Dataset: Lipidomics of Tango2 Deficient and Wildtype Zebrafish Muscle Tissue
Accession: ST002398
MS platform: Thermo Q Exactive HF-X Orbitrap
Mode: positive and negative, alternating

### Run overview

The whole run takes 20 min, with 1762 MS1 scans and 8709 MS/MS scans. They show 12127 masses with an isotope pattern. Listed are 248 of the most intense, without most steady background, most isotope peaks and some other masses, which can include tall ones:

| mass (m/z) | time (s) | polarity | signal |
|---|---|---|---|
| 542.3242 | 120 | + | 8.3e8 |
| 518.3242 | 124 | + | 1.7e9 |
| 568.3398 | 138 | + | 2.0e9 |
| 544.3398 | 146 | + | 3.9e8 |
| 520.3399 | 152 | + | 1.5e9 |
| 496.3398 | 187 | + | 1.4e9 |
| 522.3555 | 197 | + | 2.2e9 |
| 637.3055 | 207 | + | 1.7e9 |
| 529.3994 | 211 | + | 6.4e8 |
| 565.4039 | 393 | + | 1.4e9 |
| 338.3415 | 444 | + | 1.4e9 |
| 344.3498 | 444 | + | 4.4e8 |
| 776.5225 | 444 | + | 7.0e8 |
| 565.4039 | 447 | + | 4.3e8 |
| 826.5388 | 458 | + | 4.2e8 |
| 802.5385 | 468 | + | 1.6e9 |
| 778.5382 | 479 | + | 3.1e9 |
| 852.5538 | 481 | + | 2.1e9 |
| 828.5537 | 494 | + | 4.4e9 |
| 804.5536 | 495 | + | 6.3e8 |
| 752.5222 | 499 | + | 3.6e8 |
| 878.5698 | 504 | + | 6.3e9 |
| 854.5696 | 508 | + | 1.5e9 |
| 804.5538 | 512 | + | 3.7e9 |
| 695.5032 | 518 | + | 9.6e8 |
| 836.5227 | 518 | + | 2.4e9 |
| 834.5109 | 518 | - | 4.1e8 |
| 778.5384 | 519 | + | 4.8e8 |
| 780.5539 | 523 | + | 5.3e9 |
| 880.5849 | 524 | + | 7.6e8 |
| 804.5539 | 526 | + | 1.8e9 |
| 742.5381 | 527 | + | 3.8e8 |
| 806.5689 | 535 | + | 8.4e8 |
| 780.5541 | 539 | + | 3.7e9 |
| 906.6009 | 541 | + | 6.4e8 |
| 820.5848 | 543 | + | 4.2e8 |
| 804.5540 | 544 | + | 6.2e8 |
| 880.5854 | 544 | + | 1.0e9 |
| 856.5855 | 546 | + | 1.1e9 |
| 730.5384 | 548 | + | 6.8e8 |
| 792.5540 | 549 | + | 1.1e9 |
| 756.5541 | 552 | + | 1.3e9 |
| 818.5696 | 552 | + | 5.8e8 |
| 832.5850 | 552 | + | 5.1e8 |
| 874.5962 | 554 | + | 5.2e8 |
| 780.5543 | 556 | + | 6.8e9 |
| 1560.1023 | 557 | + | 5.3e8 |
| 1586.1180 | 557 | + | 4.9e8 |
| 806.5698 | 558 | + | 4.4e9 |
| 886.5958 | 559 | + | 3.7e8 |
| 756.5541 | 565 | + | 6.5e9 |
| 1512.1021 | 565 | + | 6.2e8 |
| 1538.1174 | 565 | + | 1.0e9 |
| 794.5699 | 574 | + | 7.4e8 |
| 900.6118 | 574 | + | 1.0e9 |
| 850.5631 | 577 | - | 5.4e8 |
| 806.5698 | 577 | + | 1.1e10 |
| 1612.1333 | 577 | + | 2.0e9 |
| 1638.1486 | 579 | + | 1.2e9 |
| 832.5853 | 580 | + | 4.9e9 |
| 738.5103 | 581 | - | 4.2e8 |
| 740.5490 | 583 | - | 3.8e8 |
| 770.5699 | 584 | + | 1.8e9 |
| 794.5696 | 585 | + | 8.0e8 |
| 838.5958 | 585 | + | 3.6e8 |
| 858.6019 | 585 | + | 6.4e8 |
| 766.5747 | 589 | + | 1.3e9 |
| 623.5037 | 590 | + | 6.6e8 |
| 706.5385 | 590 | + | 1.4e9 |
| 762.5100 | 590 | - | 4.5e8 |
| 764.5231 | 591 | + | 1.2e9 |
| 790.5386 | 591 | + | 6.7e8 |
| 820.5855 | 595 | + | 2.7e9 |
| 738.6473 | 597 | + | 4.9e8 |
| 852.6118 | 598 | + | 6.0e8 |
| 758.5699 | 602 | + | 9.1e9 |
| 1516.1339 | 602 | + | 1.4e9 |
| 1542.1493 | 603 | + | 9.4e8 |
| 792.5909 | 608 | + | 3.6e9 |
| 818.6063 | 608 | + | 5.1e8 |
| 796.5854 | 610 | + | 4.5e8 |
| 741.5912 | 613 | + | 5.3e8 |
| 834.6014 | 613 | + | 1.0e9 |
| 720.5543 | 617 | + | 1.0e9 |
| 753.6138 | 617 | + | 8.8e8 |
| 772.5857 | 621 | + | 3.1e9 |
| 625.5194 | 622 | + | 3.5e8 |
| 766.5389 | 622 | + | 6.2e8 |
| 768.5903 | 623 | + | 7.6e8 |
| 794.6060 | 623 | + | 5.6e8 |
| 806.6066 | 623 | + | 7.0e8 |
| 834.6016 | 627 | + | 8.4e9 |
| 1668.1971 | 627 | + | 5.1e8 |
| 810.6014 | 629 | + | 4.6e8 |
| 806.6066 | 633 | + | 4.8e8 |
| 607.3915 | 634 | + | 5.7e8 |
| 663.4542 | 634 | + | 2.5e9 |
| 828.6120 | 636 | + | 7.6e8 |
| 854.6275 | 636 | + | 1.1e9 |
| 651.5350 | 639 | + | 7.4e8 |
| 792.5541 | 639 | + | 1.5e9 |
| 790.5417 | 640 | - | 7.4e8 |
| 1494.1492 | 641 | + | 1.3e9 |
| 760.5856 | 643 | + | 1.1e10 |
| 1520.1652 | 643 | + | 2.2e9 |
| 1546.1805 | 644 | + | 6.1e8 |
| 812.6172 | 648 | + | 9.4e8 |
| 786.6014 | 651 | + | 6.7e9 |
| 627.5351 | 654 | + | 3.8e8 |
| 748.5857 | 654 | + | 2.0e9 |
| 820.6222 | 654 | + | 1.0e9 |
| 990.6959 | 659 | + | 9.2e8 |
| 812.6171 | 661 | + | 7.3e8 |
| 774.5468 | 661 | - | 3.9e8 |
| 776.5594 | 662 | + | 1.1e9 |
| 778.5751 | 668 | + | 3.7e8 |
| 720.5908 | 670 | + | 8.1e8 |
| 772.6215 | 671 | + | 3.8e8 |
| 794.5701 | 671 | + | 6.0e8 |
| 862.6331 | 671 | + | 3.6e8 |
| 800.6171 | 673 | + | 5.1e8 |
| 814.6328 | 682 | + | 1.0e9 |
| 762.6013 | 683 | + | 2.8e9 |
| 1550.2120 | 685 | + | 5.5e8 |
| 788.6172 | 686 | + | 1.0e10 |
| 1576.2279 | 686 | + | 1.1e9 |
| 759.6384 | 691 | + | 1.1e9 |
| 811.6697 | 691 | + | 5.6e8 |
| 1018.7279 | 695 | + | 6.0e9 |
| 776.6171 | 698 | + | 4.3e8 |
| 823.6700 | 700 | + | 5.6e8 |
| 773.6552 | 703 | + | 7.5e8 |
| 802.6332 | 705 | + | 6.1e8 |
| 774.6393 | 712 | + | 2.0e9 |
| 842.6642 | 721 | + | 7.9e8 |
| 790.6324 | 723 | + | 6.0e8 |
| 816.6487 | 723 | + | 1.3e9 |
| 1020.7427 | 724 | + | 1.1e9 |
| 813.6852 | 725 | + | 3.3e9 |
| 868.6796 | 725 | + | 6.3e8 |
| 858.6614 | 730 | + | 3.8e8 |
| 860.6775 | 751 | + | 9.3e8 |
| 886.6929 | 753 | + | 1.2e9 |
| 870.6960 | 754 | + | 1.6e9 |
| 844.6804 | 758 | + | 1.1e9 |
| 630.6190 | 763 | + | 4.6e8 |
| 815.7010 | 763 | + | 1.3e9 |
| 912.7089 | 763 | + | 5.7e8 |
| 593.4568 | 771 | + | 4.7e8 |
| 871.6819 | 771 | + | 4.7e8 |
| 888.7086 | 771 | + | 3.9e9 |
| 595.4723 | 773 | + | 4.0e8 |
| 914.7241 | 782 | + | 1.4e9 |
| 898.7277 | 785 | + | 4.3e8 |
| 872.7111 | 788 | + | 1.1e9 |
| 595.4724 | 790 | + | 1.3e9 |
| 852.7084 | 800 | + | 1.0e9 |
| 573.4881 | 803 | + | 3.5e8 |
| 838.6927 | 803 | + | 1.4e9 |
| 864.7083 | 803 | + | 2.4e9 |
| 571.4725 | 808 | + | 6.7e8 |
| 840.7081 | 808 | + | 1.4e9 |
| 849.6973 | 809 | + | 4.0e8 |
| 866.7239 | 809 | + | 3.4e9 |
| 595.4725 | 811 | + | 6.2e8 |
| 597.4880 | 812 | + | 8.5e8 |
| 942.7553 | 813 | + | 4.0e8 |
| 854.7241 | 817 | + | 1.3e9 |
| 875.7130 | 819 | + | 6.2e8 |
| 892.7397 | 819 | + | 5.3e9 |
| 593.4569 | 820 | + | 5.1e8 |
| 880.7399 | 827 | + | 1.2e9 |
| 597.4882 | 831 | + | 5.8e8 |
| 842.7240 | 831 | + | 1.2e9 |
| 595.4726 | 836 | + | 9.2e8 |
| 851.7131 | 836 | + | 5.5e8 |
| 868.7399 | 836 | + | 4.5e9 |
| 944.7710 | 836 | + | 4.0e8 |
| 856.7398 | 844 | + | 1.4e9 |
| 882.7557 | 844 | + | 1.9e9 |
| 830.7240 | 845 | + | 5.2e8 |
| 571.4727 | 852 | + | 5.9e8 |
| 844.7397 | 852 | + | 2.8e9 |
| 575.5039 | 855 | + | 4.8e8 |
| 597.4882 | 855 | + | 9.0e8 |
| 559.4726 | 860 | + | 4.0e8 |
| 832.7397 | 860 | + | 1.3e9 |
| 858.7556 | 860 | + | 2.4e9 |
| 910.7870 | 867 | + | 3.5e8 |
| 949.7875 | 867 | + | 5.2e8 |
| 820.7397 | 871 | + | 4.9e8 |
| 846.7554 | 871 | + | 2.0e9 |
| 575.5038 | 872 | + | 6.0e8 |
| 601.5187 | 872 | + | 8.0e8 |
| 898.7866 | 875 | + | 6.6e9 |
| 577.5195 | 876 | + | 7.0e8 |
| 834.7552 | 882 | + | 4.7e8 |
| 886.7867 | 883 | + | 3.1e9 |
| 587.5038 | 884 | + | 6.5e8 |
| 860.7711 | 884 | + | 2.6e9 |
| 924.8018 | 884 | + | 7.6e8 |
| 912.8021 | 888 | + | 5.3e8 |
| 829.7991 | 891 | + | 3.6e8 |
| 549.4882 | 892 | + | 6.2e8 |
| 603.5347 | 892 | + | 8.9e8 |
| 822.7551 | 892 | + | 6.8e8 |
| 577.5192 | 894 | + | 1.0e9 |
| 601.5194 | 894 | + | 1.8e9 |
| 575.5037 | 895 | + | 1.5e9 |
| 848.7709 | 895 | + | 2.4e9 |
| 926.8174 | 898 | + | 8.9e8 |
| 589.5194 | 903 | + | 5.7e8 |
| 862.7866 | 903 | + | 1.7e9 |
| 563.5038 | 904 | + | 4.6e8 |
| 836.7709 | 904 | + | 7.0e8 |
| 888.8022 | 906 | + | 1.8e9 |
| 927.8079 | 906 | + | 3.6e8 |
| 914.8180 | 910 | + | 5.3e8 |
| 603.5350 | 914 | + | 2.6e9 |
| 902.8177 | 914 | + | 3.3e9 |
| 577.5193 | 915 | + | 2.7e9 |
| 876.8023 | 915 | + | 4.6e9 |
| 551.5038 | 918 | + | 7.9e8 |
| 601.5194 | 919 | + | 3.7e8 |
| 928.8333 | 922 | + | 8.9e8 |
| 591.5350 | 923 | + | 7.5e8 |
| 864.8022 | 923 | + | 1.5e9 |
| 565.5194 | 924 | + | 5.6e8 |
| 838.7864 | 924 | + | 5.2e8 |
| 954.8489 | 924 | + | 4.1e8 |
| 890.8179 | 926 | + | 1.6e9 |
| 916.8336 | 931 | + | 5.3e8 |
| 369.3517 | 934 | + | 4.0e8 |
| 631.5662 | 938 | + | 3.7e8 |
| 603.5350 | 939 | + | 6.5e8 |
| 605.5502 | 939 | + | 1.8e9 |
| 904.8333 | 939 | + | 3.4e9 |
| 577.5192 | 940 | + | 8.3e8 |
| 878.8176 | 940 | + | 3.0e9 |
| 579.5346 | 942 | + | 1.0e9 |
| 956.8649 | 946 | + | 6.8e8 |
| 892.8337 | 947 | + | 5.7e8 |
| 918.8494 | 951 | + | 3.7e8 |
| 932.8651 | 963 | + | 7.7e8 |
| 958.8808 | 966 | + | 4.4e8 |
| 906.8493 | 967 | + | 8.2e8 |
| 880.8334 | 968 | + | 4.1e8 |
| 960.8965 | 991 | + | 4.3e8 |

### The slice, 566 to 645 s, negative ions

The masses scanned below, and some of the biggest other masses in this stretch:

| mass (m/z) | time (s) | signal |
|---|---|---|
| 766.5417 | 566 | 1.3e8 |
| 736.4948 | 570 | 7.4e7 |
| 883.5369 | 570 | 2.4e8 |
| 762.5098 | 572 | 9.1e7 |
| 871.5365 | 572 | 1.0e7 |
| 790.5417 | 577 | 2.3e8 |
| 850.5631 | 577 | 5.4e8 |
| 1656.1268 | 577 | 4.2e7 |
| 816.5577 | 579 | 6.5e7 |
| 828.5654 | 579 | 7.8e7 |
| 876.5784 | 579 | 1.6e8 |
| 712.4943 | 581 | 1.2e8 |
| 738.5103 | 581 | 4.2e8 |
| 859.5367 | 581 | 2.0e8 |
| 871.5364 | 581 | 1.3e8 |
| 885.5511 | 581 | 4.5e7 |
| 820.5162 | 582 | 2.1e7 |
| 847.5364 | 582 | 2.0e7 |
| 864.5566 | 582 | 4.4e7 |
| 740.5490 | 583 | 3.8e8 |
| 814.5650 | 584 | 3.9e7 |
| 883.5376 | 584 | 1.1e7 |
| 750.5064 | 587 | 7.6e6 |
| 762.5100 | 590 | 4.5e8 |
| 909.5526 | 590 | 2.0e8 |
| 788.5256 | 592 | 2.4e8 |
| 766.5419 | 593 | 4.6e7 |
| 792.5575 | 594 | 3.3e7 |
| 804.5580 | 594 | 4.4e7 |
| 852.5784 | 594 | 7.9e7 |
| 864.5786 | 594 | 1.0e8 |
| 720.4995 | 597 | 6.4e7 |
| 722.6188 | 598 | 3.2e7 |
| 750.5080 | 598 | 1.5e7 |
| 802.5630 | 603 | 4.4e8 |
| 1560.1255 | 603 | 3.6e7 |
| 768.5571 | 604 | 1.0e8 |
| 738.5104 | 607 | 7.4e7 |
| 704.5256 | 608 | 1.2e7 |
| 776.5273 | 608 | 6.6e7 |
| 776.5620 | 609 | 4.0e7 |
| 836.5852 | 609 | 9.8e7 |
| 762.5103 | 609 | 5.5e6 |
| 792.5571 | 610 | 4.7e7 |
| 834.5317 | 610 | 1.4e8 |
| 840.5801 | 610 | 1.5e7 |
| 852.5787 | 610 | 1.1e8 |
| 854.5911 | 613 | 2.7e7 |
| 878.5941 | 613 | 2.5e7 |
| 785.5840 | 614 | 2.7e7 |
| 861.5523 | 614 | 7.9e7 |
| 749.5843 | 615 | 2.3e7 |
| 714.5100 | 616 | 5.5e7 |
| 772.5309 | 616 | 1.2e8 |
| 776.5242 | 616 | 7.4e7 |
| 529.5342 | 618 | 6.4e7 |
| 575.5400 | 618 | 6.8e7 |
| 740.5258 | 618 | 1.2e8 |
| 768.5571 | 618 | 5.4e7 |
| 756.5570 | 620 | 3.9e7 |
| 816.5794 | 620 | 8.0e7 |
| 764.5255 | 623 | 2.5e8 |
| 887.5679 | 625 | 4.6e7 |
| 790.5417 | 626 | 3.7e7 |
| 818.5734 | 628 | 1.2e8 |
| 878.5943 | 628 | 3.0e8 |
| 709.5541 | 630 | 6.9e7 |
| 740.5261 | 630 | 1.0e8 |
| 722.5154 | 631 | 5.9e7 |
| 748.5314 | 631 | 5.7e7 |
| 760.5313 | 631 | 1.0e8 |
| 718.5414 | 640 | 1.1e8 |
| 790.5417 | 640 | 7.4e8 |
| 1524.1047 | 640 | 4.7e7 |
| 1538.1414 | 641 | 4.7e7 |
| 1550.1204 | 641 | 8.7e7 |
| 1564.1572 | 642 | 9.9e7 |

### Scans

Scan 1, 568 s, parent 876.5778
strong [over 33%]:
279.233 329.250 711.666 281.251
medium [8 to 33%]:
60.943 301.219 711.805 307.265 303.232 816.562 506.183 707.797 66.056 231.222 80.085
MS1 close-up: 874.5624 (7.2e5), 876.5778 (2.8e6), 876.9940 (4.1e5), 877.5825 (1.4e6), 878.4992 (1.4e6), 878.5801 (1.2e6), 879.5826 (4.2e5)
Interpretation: PC 40:7, C48H82NO8P, [M+HCOO]-; phosphatidylcholine by its class-specific fragments.
Peaks: m/z 329.250 C22H33O2- | m/z 307.265 C20H35O2- | m/z 301.219 C20H29O2- | m/z 281.251 C18H33O2- | m/z 279.233 C18H31O2-

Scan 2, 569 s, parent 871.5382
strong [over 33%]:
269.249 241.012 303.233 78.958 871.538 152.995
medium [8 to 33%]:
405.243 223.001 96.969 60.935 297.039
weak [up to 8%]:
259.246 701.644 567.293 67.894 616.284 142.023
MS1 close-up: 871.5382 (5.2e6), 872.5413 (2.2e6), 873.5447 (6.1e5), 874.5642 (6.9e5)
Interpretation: phosphatidylinositol; PI 17:0_20:4; C46H81O13P; [M-H]-.
Peaks: m/z 871.538 C46H80O13P- (precursor) | m/z 405.243 C20H38O6P- | m/z 303.233 C20H31O2- | m/z 297.039 C9H14O9P- | m/z 269.249 C17H33O2- | m/z 241.012 C6H10O8P- | m/z 223.001 C6H8O7P-

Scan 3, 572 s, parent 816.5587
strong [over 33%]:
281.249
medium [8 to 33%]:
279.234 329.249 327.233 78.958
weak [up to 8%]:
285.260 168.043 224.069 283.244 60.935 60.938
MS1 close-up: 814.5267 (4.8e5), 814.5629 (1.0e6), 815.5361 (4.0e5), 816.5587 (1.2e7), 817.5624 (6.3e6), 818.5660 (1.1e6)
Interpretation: Ion formula C47H79NO8P-; adduct and structure open. Another ion of the same compound would help confirm this.
Peaks: m/z 329.249 C22H33O2- | m/z 285.260 C21H33- | m/z 283.244 C21H31- | m/z 281.249 C18H33O2- | m/z 279.234 C18H31O2- | m/z 224.069 C7H15NO5P- | m/z 168.043 C4H11NO4P-

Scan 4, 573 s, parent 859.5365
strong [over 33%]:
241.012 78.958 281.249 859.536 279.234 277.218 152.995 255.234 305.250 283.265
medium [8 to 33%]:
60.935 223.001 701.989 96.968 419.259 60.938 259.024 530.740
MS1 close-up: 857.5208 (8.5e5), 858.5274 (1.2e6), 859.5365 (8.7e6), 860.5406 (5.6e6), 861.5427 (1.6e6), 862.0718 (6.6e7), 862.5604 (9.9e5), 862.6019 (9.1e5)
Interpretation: phosphatidylinositol; PI 36:3; C45H81O13P; [M-H]-.
Peaks: m/z 859.536 C45H80O13P- (precursor) | m/z 305.250 C20H33O2- | m/z 283.265 C18H35O2- | m/z 281.249 C18H33O2- | m/z 279.234 C18H31O2- | m/z 277.218 C18H29O2- | m/z 259.024 C6H12O9P- | m/z 255.234 C16H31O2- | m/z 241.012 C6H10O8P- | m/z 223.001 C6H8O7P-

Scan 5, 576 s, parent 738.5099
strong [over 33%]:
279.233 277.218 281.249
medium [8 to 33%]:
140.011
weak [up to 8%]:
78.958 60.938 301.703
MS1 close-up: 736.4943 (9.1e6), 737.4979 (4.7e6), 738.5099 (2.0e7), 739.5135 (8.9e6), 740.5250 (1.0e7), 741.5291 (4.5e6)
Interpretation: PE 36:4, C41H74NO8P, [M-H]-; phosphatidylethanolamine by its class-specific fragments.
Peaks: m/z 281.249 C18H33O2- | m/z 279.233 C18H31O2- | m/z 277.218 C18H29O2-

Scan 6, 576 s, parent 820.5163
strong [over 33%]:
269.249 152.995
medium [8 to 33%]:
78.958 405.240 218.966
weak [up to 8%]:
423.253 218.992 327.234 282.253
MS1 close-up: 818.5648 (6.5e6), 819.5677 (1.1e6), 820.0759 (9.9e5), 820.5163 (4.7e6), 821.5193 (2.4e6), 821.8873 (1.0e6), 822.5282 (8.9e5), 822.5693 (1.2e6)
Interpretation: Comes out with scan 5, and the two masses fit one molecule, C41H74NO8P, as [M-H]- there and [M-H+CH3COONa]- here. Without that clue: Ion formula C45H75NO10P-; adduct and structure open. Likely class: Glycerophospholipids.
Peaks: m/z 423.253 C20H40O7P- | m/z 327.234 C22H31O2- | m/z 269.249 C17H33O2- | m/z 218.992 C3H8O9P-

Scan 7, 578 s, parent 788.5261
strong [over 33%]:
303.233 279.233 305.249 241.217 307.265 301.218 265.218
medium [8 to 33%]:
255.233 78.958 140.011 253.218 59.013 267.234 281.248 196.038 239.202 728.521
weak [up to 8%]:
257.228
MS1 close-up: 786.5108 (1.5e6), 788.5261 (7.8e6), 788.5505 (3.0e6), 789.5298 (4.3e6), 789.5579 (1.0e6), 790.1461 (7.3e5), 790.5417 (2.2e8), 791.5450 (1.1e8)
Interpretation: PE 40:7, C45H76NO8P, [M-H]-; phosphatidylethanolamine by its class-specific fragments.
Peaks: m/z 307.265 C20H35O2- | m/z 305.249 C20H33O2- | m/z 303.233 C20H31O2- | m/z 301.218 C20H29O2- | m/z 279.233 C18H31O2- | m/z 267.234 C17H31O2- | m/z 265.218 C17H29O2- | m/z 257.228 C19H29- | m/z 255.233 C16H31O2- | m/z 253.218 C16H29O2- | m/z 241.217 C15H29O2- | m/z 239.202 C15H27O2- | m/z 196.038 C5H11NO5P- | m/z 140.011 C6H4O4-•

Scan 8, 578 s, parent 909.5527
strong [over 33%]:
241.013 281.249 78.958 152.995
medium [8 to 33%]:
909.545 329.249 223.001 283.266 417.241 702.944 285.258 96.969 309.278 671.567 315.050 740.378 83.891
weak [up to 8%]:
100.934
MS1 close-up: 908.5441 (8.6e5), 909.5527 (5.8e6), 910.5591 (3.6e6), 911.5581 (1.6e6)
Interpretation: [M-H]- of PI 18:1_22:5, C49H83O13P (rule-based lipid annotation).
Peaks: m/z 909.545 C49H82O13P- (precursor) | m/z 671.567 C43H75O5- | m/z 329.249 C22H33O2- | m/z 315.050 C9H16O10P- | m/z 283.266 C18H35O2- | m/z 281.249 C18H33O2- | m/z 241.013 C6H10O8P-

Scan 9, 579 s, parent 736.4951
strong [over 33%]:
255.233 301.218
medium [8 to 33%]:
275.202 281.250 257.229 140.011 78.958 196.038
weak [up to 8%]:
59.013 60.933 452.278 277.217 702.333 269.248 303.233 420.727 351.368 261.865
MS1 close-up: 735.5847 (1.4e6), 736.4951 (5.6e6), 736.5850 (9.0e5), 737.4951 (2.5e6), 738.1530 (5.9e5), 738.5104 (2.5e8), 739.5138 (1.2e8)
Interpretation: [M-H]- of PE 16:0_20:5, C41H72NO8P (rule-based lipid annotation).
Peaks: m/z 303.233 C20H31O2- | m/z 301.218 C20H29O2- | m/z 281.250 C18H33O2- | m/z 277.217 C18H29O2- | m/z 275.202 C18H27O2- | m/z 257.229 C19H29- | m/z 255.233 C16H31O2- | m/z 196.038 C5H11NO5P- | m/z 140.011 C6H4O4-•

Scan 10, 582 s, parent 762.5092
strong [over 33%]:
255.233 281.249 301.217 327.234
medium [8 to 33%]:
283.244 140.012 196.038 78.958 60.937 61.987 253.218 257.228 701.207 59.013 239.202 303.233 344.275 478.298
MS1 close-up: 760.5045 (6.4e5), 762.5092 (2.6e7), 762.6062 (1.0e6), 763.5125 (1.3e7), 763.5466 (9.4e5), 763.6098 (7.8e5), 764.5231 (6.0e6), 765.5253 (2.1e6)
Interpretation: Fragments are those of a phosphatidylethanolamine. Mass fits PE 38:6, C43H74NO8P, as [M-H]-.
Peaks: m/z 478.298 C23H45NO7P- | m/z 327.234 C22H31O2- | m/z 303.233 C20H31O2- | m/z 301.217 C20H29O2- | m/z 283.244 C21H31- | m/z 281.249 C18H33O2- | m/z 257.228 C19H29- | m/z 255.233 C16H31O2- | m/z 253.218 C16H29O2- | m/z 239.202 C15H27O2- | m/z 196.038 C9H8O5-• | m/z 140.012 C2H7NO4P- | m/z 78.958 O3P-

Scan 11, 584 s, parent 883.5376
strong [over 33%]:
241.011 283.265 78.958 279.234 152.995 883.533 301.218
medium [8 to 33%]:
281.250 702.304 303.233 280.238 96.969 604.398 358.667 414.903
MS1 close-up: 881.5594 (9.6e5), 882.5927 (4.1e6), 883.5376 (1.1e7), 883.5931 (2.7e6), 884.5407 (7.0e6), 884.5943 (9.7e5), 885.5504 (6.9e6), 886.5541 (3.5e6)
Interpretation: phosphatidylinositol; PI 38:5; C47H81O13P; [M-H]-.
Peaks: m/z 883.533 C47H80O13P- (precursor) | m/z 303.233 C20H31O2- | m/z 301.218 C20H29O2- | m/z 283.265 C18H35O2- | m/z 281.250 C18H33O2- | m/z 279.234 C18H31O2-

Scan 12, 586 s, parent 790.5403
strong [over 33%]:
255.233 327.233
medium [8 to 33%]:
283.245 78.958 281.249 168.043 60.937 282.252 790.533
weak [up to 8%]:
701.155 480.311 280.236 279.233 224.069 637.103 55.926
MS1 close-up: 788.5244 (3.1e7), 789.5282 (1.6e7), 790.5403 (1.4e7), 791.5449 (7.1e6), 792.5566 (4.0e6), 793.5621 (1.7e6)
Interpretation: Ion C45H77NO8P-, likely [M-H]- of C45H78NO8P; structure open. Likely class: Glycerophospholipids.
Peaks: m/z 790.533 C45H77NO8P- (precursor) | m/z 480.311 C23H47NO7P- | m/z 283.245 C21H31- | m/z 281.249 C18H33O2- | m/z 279.233 C18H31O2- | m/z 255.233 C16H31O2- | m/z 168.043 C4H11NO4P-
Chance of each structure for C45H78NO8P [M-H]-: PE-NMe2(16:0/22:6(4Z,7Z,10Z,13Z,16Z,19Z)), CCC=CCC=CCC=CCC=CCC=CCC=CCCC(=O)OC(COC(=O)CCCCCCCCCCCCCCC)COP(=O)(O)OCCN(C)C, p=22% | PE-NMe2(22:6(4Z,7Z,10Z,13Z,16Z,19Z)/16:0), CCC=CCC=CCC=CCC=CCC=CCC=CCCC(=O)OCC(COP(=O)(O)OCCN(C)C)OC(=O)CCCCCCCCCCCCCCC, p=17% | not listed, p=61%

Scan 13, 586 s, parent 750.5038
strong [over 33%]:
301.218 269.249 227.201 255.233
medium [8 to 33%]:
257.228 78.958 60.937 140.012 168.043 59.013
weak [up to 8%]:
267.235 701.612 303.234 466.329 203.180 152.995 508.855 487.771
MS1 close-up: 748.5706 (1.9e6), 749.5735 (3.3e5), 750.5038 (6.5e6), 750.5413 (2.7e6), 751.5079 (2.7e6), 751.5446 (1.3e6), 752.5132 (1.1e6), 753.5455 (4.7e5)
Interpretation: Ion C42H73NO8P-, likely [M-H]- of C42H74NO8P; structure open. Likely class: Glycerophospholipids.
Peaks: m/z 303.234 C20H31O2- | m/z 301.218 C20H29O2- | m/z 269.249 C17H33O2- | m/z 267.235 C17H31O2- | m/z 257.228 C19H29- | m/z 255.233 C16H31O2- | m/z 203.180 C15H23- | m/z 140.012 C2H7NO4P-

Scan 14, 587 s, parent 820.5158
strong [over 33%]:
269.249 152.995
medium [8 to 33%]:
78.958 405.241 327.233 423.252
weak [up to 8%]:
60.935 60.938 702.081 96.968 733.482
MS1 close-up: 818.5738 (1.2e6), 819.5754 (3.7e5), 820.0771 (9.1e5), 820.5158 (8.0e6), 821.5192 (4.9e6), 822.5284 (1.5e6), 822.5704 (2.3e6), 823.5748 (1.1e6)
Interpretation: Comes out with scan 5, and the two masses fit one molecule, C41H74NO8P, as [M-H]- there and [M-H+CH3COONa]- here. Without that clue: Ion formula probably C45H75NO10P-. Another ion of the same compound would help confirm this.

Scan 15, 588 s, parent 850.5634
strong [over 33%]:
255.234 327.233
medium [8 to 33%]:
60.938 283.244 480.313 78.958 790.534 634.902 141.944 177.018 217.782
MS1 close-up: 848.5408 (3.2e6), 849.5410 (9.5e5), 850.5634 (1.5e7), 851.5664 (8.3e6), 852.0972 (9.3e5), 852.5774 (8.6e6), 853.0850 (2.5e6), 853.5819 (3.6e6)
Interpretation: Ion formula C47H81NO10P-; adduct and structure open. Likely class: Glycerophospholipids.
Peaks: m/z 283.244 C21H31- | m/z 255.234 C16H31O2- | m/z 177.018 C2H10O7P-

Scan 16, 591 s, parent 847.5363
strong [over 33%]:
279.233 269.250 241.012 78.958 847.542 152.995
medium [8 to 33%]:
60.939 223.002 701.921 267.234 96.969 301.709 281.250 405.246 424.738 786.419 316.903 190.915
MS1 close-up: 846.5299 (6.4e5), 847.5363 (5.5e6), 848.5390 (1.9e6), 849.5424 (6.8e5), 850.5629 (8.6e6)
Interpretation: phosphatidylinositol; PI 17:0_18:2; C44H81O13P; [M-H]-.
Peaks: m/z 847.542 C44H80O13P- (precursor) | m/z 405.246 C27H33O3- | m/z 281.250 C18H33O2- | m/z 279.233 C18H31O2- | m/z 269.250 C17H33O2- | m/z 267.234 C17H31O2- | m/z 241.012 C6H10O8P- | m/z 223.002 C6H8O7P-

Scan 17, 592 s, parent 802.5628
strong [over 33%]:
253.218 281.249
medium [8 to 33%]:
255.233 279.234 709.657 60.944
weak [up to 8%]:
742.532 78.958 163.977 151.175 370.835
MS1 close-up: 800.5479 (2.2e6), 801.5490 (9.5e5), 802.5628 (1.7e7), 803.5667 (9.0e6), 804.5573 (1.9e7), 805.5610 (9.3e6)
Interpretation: Ion C43H81NO10P-, likely [M+HCOO]- of C42H80NO8P; structure open. Likely class: Glycerophospholipids.
Peaks: m/z 281.249 C18H33O2- | m/z 279.234 C18H31O2- | m/z 255.233 C16H31O2- | m/z 253.218 C16H29O2- | m/z 163.977 C3H3NO5P-

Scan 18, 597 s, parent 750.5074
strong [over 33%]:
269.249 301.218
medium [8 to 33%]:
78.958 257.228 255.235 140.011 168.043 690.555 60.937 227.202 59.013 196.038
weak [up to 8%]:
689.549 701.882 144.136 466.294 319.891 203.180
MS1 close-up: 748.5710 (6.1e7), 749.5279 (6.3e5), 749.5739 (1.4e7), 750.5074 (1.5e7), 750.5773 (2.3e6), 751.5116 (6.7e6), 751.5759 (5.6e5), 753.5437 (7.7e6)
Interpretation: [M-H]- of PE 17:0_20:5, C42H74NO8P (rule-based lipid annotation).
Peaks: m/z 466.294 C22H45NO7P- | m/z 301.218 C20H29O2- | m/z 269.249 C17H33O2- | m/z 257.228 C19H29- | m/z 255.235 C16H31O2- | m/z 227.202 C14H27O2- | m/z 196.038 C5H11NO5P- | m/z 168.043 C8H8O4-• | m/z 140.011 C2H7NO4P-

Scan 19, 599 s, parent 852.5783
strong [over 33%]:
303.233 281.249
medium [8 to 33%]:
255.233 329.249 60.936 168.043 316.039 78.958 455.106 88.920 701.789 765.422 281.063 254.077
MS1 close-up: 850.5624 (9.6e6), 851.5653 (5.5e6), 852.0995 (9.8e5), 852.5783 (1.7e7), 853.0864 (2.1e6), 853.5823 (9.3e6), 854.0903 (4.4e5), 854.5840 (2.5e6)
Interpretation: Ion formula C47H83NO10P-; adduct and structure open. Likely class: Glycerophospholipids.
Peaks: m/z 329.249 C22H33O2- | m/z 316.039 C15H11NO5P- | m/z 303.233 C20H31O2- | m/z 281.249 C18H33O2- | m/z 255.233 C16H31O2- | m/z 168.043 C8H8O4-•

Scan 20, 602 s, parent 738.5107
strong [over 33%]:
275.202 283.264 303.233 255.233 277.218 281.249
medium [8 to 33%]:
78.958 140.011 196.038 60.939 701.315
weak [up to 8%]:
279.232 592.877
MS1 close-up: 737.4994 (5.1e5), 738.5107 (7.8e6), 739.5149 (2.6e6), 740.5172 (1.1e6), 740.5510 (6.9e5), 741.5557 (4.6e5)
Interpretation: [M-H]- of PE 36:4, C41H74NO8P (rule-based lipid annotation).
Peaks: m/z 303.233 C20H31O2- | m/z 283.264 C18H35O2- | m/z 281.249 C18H33O2- | m/z 277.218 C18H29O2- | m/z 275.202 C18H27O2- | m/z 255.233 C16H31O2- | m/z 196.038 C5H11NO5P-

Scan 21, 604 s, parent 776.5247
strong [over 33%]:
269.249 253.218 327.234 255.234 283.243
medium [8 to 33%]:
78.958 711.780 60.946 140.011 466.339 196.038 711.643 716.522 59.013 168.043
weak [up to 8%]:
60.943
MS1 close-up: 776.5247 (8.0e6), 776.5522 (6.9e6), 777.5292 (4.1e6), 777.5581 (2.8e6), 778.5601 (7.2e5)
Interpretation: phosphatidylethanolamine; PE 17:0_22:6; C44H76NO8P; [M-H]-.
Peaks: m/z 327.234 C22H31O2- | m/z 269.249 C17H33O2- | m/z 255.234 C16H31O2- | m/z 253.218 C16H29O2- | m/z 196.038 C9H8O5-• | m/z 168.043 C4H11NO4P- | m/z 140.011 C6H4O4-•

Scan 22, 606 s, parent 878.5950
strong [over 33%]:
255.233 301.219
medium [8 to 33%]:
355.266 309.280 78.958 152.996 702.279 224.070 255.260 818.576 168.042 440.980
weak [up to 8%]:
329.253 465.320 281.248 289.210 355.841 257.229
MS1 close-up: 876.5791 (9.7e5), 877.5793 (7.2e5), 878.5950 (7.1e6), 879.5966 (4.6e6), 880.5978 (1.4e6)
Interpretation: Lipid: PC 40:6 (C48H84NO8P, [M+HCOO]-). Only the total of carbons and double bonds is known.
Peaks: m/z 818.576 C47H81NO8P- (C2H4O2 lost) | m/z 465.320 C34H41O- | m/z 355.266 C24H35O2- | m/z 301.219 C20H29O2- | m/z 257.229 C19H29- | m/z 255.233 C16H31O2- | m/z 224.070 C7H15NO5P- | m/z 152.996 C3H6O5P-

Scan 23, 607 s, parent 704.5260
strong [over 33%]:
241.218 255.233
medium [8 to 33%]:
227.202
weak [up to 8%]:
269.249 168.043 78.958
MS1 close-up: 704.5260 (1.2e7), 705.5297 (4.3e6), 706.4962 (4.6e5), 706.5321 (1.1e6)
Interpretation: Ion C38H75NO8P-, likely [M-H]- of C38H76NO8P; structure open. Likely class: Glycerophospholipids.
Peaks: m/z 269.249 C17H33O2- | m/z 255.233 C16H31O2- | m/z 241.218 C15H29O2- | m/z 227.202 C14H27O2-
Chance of each structure for C38H76NO8P [M-H]-: PE-NMe2(16:0/15:0), CCCCCCCCCCCCCCCC(=O)OCC(COP(=O)(O)OCCN(C)C)OC(=O)CCCCCCCCCCCCCC, p=13% | not listed, p=87%

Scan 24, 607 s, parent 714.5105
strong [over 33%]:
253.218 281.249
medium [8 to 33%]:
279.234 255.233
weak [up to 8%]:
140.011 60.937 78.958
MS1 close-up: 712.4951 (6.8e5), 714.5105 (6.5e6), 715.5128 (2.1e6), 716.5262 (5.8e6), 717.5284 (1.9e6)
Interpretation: The fragments point to phosphatidylethanolamine: PE 16:1_18:1, C39H74NO8P, [M-H]-.
Peaks: m/z 281.249 C18H33O2- | m/z 279.234 C18H31O2- | m/z 255.233 C16H31O2- | m/z 253.218 C16H29O2-

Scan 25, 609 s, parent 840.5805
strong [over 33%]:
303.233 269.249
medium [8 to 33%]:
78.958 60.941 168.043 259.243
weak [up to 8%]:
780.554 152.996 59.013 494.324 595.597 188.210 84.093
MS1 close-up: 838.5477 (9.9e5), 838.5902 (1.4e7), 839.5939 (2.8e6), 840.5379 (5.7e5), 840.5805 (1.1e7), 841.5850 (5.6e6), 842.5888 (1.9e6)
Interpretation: Lipid: PC 17:0_20:4 (C45H82NO8P, [M+HCOO]-).
Peaks: m/z 303.233 C20H31O2- | m/z 269.249 C17H33O2- | m/z 152.996 C3H6O5P- | m/z 78.958 O3P-

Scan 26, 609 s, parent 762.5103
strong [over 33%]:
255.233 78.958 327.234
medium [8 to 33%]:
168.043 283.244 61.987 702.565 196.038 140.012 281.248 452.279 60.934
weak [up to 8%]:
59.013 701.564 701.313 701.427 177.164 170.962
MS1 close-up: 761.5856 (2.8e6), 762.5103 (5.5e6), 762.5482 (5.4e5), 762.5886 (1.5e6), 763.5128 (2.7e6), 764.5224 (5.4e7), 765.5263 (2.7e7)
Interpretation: Lipid: PE 16:0_22:6 (C43H74NO8P, [M-H]-).
Peaks: m/z 452.279 C21H43NO7P- | m/z 327.234 C22H31O2- | m/z 283.244 C21H31- | m/z 255.233 C16H31O2- | m/z 196.038 C5H11NO5P- | m/z 168.043 C4H11NO4P- | m/z 140.012 C2H7NO4P-

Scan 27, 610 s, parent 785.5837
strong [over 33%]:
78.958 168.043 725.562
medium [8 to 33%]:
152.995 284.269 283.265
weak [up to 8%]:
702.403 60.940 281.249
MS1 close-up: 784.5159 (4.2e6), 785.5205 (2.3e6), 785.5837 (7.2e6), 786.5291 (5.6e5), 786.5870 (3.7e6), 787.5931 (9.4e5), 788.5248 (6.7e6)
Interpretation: Precursor ion composition C43H82N2O8P-; no structure assigned.
Peaks: m/z 725.562 C41H78N2O6P- (C2H4O2 lost) | m/z 283.265 C18H35O2- | m/z 168.043 C8H8O4-•

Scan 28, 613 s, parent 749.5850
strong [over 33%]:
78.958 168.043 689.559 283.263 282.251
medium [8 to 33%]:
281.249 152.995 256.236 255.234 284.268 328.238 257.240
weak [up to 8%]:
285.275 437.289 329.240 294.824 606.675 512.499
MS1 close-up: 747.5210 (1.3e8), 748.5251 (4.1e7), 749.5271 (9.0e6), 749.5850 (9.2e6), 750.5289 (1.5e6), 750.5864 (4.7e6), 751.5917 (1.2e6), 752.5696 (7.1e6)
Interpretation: [M+HCOO]- of SM 34:0;O2, C39H81N2O6P (rule-based lipid annotation).
Peaks: m/z 281.249 C18H33O2- | m/z 255.234 C16H31O2- | m/z 168.043 C8H8O4-•

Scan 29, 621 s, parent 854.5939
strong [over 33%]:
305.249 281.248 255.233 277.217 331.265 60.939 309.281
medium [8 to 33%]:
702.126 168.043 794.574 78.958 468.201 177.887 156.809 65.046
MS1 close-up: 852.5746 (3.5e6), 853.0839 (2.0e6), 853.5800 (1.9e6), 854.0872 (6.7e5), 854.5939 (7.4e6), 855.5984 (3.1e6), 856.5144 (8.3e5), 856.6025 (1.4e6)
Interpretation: Lipid: PC 38:4 (C46H84NO8P, [M+HCOO]-).
Peaks: m/z 794.574 C45H81NO8P- (C2H4O2 lost) | m/z 468.201 C19H35NO10P- | m/z 331.265 C22H35O2- | m/z 309.281 C20H37O2- | m/z 305.249 C20H33O2- | m/z 255.233 C16H31O2- | m/z 168.043 C4H11NO4P-

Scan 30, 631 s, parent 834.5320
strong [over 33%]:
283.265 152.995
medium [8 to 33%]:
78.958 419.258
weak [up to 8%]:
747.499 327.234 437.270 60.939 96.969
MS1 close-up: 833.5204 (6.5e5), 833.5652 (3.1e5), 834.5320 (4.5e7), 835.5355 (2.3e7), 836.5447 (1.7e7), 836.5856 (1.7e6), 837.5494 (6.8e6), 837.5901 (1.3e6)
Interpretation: [M-H]- of PS 18:0_22:6, C46H78NO10P (rule-based lipid annotation).
Peaks: m/z 747.499 C43H72O8P- (C3H5NO2 lost) | m/z 437.270 C21H42O7P- | m/z 419.258 C21H40O6P- | m/z 327.234 C22H31O2- | m/z 283.265 C18H35O2-

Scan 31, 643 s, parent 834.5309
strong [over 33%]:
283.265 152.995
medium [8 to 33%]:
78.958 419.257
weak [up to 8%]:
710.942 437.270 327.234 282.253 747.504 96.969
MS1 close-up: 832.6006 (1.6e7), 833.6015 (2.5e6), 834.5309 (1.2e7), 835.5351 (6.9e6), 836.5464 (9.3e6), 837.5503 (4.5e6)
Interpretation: Ion C46H77NO10P-, likely [M-H]- of C46H78NO10P; structure open. Likely class: Glycerophospholipids. This scan alone may not settle the call.
Peaks: m/z 419.257 C21H40O6P- | m/z 327.234 C22H31O2- | m/z 283.265 C18H35O2-

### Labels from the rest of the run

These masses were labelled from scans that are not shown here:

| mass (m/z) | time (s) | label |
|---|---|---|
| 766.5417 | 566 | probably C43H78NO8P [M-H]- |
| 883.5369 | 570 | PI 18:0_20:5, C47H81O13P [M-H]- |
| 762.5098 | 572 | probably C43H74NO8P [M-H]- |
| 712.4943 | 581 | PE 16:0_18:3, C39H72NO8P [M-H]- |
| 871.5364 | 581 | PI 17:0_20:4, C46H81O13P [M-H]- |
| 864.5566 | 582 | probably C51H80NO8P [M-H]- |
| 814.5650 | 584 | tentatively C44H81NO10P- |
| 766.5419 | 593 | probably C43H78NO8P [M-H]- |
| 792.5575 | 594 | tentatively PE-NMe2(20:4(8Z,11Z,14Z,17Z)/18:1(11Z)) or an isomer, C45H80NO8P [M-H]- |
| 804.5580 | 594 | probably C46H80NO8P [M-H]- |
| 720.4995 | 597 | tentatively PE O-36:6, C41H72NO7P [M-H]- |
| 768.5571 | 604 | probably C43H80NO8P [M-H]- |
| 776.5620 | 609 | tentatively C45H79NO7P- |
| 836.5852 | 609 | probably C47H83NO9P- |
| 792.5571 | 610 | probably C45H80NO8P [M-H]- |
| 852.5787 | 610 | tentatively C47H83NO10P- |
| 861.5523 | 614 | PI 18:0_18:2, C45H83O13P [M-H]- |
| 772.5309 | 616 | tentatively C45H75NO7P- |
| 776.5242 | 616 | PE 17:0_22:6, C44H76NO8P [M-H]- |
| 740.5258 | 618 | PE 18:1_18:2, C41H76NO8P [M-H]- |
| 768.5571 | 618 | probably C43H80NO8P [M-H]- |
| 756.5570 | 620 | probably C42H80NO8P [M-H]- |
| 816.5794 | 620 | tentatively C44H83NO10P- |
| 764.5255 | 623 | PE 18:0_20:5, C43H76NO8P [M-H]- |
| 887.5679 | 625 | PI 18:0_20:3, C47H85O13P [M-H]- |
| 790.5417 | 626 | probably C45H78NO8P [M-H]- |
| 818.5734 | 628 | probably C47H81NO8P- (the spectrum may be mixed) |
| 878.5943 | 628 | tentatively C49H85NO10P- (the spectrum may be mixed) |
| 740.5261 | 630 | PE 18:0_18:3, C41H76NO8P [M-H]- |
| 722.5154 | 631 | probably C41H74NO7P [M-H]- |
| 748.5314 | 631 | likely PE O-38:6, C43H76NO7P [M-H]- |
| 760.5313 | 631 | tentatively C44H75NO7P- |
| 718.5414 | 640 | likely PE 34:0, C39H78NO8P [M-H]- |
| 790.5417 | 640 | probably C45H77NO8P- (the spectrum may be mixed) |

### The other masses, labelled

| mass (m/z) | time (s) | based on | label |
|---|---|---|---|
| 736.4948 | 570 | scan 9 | PE 16:0_20:5, C41H72NO8P [M-H]- |
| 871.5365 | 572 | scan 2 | PI 17:0_20:4, C46H81O13P [M-H]- |
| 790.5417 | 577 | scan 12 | probably C45H78NO8P [M-H]- |
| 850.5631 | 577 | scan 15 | C47H81NO10P- |
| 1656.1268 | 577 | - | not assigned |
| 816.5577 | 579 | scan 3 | probably C47H79NO8P- |
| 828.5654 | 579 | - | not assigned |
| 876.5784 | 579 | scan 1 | PC 40:7, C48H82NO8P [M+HCOO]- |
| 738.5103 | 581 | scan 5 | PE 36:4, C41H74NO8P [M-H]- |
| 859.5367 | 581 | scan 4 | PI 36:3, C45H81O13P [M-H]- |
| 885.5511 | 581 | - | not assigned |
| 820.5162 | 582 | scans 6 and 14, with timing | C45H75NO10P-, though it may just be [M-H+CH3COONa]- of the molecule that gives 738.5103 (PE 36:4) |
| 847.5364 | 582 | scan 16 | PI 17:0_18:2, C44H81O13P [M-H]- |
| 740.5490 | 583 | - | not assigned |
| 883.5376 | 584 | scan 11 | PI 38:5, C47H81O13P [M-H]- |
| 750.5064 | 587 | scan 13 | probably C42H74NO8P [M-H]- |
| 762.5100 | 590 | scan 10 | PE 38:6, C43H74NO8P [M-H]- |
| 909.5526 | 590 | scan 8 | PI 18:1_22:5, C49H83O13P [M-H]- |
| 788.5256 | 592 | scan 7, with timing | PE 40:7, C45H76NO8P [M-H]-, though it may just be [M+Na-2H]- of the molecule that gives 766.5419 (C43H78NO8P) |
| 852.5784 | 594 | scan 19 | C47H83NO10P- |
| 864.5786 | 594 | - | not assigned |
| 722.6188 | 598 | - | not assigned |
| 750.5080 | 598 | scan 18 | PE 17:0_20:5, C42H74NO8P [M-H]- |
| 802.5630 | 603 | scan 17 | probably C42H80NO8P [M+HCOO]- |
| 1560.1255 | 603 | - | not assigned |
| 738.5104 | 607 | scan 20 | PE 36:4, C41H74NO8P [M-H]- |
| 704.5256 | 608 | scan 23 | probably C38H76NO8P [M-H]- |
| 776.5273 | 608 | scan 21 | PE 17:0_22:6, C44H76NO8P [M-H]- |
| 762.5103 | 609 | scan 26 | PE 16:0_22:6, C43H74NO8P [M-H]- |
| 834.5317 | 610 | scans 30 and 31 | PS 18:0_22:6, C46H78NO10P [M-H]- |
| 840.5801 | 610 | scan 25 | PC 17:0_20:4, C45H82NO8P [M+HCOO]- |
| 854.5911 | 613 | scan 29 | PC 38:4, C46H84NO8P [M+HCOO]- |
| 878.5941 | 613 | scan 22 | PC 40:6, C48H84NO8P [M+HCOO]- |
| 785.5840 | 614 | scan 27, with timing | C43H82N2O8P-, though it may just be [M-H+CH3COONa]- of the molecule that gives 749.5843 (SM 34:0;O2) |
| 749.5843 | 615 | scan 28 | SM 34:0;O2, C39H81N2O6P [M+HCOO]- |
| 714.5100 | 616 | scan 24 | PE 16:1_18:1, C39H74NO8P [M-H]- |
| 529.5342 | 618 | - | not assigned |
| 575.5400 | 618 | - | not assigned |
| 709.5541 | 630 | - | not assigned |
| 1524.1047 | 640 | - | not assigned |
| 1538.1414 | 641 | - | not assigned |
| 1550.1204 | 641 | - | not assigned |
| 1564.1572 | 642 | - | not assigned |